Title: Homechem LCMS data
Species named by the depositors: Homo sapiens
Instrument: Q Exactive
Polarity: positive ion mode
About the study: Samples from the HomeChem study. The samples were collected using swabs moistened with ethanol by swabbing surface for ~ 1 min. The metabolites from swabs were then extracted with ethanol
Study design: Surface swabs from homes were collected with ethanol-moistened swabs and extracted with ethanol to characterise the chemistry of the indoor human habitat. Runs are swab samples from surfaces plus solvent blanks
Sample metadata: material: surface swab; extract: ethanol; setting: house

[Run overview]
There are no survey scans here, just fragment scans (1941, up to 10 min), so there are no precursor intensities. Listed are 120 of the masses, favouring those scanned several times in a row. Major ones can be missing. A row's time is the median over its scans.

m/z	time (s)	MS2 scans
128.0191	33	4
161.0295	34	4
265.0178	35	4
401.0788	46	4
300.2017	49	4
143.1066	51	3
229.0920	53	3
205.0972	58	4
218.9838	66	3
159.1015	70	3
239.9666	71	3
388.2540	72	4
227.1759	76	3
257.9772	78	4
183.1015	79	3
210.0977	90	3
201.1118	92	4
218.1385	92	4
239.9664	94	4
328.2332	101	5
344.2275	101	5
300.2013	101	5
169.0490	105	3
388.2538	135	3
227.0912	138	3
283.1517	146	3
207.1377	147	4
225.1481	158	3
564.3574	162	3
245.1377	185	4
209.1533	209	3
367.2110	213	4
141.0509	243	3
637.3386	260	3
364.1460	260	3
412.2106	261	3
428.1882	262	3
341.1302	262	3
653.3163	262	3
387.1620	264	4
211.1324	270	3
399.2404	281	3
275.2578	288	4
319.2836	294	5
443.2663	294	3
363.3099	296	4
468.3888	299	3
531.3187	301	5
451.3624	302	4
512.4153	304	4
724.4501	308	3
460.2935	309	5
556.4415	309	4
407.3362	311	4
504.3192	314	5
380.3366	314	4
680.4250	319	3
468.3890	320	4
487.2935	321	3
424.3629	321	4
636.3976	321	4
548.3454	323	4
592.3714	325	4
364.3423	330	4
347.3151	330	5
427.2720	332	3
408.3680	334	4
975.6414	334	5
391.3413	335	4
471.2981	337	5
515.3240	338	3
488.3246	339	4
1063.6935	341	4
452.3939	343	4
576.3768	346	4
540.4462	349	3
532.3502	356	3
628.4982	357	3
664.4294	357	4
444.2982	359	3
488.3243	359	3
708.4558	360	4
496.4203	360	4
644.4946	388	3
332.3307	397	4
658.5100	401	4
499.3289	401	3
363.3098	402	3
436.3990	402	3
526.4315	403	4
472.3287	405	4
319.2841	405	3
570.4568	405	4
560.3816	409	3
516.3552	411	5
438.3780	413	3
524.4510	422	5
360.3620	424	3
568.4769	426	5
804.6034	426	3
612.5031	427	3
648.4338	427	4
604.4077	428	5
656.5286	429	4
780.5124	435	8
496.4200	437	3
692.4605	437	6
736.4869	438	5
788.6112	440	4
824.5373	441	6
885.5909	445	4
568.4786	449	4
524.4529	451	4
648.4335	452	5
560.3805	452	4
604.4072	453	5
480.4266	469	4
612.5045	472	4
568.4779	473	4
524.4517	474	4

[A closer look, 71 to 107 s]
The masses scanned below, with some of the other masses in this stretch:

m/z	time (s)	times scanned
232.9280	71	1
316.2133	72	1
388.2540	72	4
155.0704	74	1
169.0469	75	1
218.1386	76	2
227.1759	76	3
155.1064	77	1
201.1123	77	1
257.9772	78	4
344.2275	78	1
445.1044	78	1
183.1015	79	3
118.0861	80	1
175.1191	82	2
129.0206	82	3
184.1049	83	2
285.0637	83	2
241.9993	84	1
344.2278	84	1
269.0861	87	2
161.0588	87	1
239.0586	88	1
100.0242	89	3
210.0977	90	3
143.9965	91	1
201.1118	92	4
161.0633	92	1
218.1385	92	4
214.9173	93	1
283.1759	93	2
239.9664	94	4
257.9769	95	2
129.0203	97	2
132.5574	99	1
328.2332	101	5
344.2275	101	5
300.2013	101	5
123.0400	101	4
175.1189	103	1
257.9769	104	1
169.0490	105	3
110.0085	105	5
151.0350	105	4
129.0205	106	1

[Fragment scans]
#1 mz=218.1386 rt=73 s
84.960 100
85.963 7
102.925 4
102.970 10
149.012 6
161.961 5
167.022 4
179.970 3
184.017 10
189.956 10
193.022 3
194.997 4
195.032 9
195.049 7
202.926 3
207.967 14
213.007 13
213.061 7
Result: Tentative composition C10H20NO4+. Much of the strong signal is not assigned to this ion.

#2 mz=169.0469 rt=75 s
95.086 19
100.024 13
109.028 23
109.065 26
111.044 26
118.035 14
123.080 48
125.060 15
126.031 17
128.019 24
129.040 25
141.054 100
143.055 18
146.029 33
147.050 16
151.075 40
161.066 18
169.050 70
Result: No confident formula. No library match.

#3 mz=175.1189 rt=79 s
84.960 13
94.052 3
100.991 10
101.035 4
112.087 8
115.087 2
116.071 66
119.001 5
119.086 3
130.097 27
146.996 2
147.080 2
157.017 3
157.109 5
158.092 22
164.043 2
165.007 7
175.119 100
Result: Tentatively Arginine, NC(N)=NCCCC(N)C(=O)O or a related isomer (C6H14N4O2, [M+H]+). Estimated probability 0.65.
Peaks: 101.035 = C3H5N2O2+ (loss of C3H10N2); 112.087 = C5H10N3+ (loss of CH5NO2); 116.071 = C5H10NO2+ (loss of CH5N3); 130.097 = C5H12N3O+ (loss of CH3NO); 158.092 = C6H12N3O2+ (loss of NH3); 175.119 = C6H15N4O2+ (precursor)
Ranked candidates for C6H14N4O2 [M+H]+: Arginine, NC(N)=NCCCC(N)C(=O)O (37%); 2-amino-4-[carbamimidoyl(methyl)amino]butanoic acid, CN(CCC(N)C(=O)O)C(=N)N (4%); something else (59%)

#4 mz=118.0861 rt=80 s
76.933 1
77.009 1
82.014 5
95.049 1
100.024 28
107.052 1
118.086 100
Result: Tentative composition C5H12NO2+. Possibly formed in the source.

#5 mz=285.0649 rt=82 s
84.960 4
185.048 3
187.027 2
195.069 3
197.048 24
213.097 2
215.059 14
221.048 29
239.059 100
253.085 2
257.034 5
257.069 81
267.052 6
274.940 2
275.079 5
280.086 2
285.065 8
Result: Likely metal adduct ion. Estimated probability 0.76.

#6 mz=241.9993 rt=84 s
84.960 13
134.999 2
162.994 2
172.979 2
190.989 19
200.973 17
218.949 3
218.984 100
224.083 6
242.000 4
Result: Likely inorganic or metal-containing ion. Estimated probability 0.80.

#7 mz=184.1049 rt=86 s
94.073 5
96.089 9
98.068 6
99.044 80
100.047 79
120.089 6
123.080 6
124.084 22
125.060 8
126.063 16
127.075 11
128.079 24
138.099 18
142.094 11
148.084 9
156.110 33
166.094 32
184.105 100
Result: Composition C10H15O3+; not identified further. The selected precursor is its M+1 isotope peak.

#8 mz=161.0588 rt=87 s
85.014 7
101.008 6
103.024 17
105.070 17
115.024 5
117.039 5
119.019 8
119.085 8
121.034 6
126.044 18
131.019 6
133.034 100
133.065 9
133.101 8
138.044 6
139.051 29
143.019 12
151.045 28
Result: By mass alone: 105.070 C8H9+. No confident formula. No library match.

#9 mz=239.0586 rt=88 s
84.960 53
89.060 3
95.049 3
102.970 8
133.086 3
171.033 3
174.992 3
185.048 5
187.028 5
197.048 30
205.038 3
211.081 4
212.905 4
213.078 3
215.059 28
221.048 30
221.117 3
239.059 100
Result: Likely calcium adduct ion: CaC10H15O4+. Estimated probability 0.65.

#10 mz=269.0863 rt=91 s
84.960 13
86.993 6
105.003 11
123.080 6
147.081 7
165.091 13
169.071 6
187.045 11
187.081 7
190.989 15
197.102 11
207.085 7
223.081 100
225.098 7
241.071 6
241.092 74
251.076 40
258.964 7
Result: Mass differences fit H2O to 251.076, CO to 241.092, CH2O2 to 223.081. No confident formula. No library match.

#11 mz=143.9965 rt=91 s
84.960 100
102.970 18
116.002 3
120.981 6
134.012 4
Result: Likely inorganic or metal-containing ion. Estimated probability 0.80.

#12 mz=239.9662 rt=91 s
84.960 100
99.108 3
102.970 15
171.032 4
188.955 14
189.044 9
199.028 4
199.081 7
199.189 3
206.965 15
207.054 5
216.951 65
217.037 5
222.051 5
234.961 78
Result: Likely inorganic or metal-containing ion. Estimated probability 0.80.

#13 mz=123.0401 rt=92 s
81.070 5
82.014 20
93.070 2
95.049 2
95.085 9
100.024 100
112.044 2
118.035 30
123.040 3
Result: Likely magnesium adduct ion: MgC4H7N2O+. Estimated probability 0.92.

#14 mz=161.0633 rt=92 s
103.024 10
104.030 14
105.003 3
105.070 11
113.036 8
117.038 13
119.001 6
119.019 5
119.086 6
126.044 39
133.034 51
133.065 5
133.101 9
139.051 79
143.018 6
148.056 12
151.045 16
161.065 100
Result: No confident formula. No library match.

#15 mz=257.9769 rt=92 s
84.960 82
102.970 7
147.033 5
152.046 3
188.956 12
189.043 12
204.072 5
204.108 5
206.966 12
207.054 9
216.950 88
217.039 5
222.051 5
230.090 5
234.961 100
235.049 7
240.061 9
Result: Likely inorganic or metal-containing ion. Estimated probability 0.80.

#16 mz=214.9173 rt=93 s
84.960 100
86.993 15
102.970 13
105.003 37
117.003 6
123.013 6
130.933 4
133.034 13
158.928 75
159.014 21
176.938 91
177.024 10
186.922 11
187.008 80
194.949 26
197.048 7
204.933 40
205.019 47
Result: Likely inorganic or metal-containing ion. Estimated probability 0.80.

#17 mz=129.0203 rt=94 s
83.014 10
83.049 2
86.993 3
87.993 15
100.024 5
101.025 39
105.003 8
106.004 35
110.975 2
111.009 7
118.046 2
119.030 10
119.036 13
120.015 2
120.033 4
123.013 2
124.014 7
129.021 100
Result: Mass differences fit H2O to 111.009, CO to 101.025, CH2O2 to 83.014. No confident formula. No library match.

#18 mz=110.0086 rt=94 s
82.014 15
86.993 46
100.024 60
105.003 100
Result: Likely magnesium adduct ion: MgC3H4NO2+. Estimated probability 0.96.

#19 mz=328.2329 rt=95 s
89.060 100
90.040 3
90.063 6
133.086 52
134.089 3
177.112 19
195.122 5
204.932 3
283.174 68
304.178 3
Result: Tentatively CCOCCOCCOCCOCCOCCOCCO (C14H30O7, [M+NH4]+). Estimated probability 0.63. Class: Organooxygen compounds.
Peaks: 89.060 = C4H9O2+; 177.112 = C8H17O4+; 195.122 = C8H19O5+; 283.174 = C12H27O7+ (loss of C2H7N)
Ranked candidates for C14H30O7 [M+NH4]+: CCOCCOCCOCCOCCOCCOCCO (63%); something else (37%)

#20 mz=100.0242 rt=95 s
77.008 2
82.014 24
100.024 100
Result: Likely magnesium adduct ion: MgC2H6NO2+. Estimated probability 0.55.

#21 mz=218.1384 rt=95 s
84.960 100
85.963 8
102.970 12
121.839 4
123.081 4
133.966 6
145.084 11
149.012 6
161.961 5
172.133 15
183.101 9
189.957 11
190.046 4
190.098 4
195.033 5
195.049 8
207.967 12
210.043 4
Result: Tentative composition C10H20NO4+. Much of the strong signal is not assigned to this ion.

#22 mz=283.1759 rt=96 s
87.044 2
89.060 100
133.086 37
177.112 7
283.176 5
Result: [M+H]+ of C12H26O7, probably Hexaethylene glycol, OCCOCCOCCOCCOCCOCCO. Estimated probability 0.84. Class: Organooxygen compounds.
Peaks: 89.060 = C4H9O2+ from *CCOCCO; 177.112 = C8H17O4+ from *CCOCCOCCOCCO; 283.176 = C12H27O7+ (precursor)
Ranked candidates for C12H26O7 [M+H]+: Hexaethylene glycol, OCCOCCOCCOCCOCCOCCO (84%); something else (16%)

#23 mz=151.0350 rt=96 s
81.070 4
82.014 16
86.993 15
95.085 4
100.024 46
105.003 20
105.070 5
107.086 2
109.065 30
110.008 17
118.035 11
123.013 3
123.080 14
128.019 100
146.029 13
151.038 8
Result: Likely magnesium adduct ion: MgC5H7N2O2+. Estimated probability 0.79.

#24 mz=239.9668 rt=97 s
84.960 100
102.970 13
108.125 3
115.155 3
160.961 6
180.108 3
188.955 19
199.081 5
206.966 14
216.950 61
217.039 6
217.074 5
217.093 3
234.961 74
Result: Likely inorganic or metal-containing ion. Estimated probability 0.80.

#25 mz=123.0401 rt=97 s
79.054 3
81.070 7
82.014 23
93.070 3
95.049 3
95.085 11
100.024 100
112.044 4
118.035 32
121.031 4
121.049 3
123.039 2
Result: Likely magnesium adduct ion: MgC4H7N2O+. Estimated probability 0.92.

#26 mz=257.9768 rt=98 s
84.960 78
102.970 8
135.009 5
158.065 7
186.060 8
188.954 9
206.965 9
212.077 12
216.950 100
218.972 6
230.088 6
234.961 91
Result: Likely inorganic or metal-containing ion. Estimated probability 0.80.

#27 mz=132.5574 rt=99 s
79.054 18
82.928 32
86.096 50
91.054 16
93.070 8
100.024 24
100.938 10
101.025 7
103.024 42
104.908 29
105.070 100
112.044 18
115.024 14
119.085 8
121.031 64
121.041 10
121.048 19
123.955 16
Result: No confident formula. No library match.

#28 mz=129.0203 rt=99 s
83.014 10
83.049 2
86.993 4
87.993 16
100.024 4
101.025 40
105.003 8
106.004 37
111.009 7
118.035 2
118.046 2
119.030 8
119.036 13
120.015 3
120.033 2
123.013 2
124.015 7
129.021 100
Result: Mass differences fit H2O to 111.009, CO to 101.025, CH2O2 to 83.014. No confident formula. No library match.

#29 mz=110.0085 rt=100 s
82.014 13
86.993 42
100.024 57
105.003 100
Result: Likely magnesium adduct ion: MgC3H4NO2+. Estimated probability 0.96.

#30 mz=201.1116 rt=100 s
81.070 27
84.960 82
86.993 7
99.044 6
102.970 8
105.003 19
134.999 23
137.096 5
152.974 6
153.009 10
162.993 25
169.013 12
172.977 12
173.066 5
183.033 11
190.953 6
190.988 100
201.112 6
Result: Ion C10H17O4+, likely [M+H]+ of C10H16O4; structure open. Much of the strong signal is not assigned to this ion.

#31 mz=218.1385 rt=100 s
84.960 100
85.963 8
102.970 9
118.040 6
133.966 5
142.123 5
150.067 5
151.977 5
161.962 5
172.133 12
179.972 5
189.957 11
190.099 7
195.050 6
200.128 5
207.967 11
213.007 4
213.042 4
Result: Tentative composition C10H20NO4+. Much of the strong signal is not assigned to this ion.

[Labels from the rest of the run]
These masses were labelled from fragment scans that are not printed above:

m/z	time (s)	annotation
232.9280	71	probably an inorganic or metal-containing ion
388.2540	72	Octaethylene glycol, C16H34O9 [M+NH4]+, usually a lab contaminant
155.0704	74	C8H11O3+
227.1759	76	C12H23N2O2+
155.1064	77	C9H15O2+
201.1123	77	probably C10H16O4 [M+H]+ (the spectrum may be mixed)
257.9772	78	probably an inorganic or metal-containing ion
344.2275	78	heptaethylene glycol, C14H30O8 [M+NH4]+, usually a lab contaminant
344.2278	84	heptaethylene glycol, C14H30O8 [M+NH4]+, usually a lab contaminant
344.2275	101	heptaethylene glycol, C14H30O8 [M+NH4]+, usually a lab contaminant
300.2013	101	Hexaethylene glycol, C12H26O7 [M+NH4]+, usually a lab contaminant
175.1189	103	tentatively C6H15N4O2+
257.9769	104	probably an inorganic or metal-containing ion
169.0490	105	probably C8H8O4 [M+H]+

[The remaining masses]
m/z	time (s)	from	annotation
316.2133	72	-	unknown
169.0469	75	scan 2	unknown
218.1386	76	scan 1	tentatively C10H20NO4+ (the spectrum may be mixed)
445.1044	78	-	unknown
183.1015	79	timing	probably [M+H-H2O]+ of the molecule that gives 201.1123 (C10H16O4)
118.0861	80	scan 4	tentatively C5H12NO2+
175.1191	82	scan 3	tentatively Arginine or an isomer, C6H14N4O2 [M+H]+
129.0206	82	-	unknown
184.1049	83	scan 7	perhaps an isotope peak of C10H15O3+
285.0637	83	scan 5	probably a metal adduct ion
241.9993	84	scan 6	probably an inorganic or metal-containing ion
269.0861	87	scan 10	unknown
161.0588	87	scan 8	unknown
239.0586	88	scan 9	probably a calcium adduct ion
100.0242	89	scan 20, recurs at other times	probably a magnesium adduct ion (perhaps background, or a peak's tail)
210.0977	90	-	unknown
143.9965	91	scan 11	probably an inorganic or metal-containing ion
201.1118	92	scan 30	probably C10H16O4 [M+H]+ (the spectrum may be mixed)
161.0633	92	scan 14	unknown
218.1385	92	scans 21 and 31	tentatively C10H20NO4+ (the spectrum may be mixed)
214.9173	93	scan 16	probably an inorganic or metal-containing ion
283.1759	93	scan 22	likely Hexaethylene glycol, C12H26O7 [M+H]+, usually a lab contaminant
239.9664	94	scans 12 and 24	probably an inorganic or metal-containing ion
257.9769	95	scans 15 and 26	probably an inorganic or metal-containing ion
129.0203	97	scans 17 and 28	unknown
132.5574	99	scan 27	unknown
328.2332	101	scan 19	tentatively CCOCCOCCOCCOCCOCCOCCO, C14H30O7 [M+NH4]+, usually a lab contaminant
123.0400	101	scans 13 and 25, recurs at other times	probably a magnesium adduct ion (perhaps background, or a peak's tail)
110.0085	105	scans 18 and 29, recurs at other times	probably a magnesium adduct ion (perhaps background, or a peak's tail)
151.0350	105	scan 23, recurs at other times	probably a magnesium adduct ion (perhaps background, or a peak's tail)
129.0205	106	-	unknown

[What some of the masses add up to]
- At 77 s, 2 masses probably come from one molecule, C10H16O4: 201.1123 [M+H]+ and 183.1015 [M+H-H2O]+.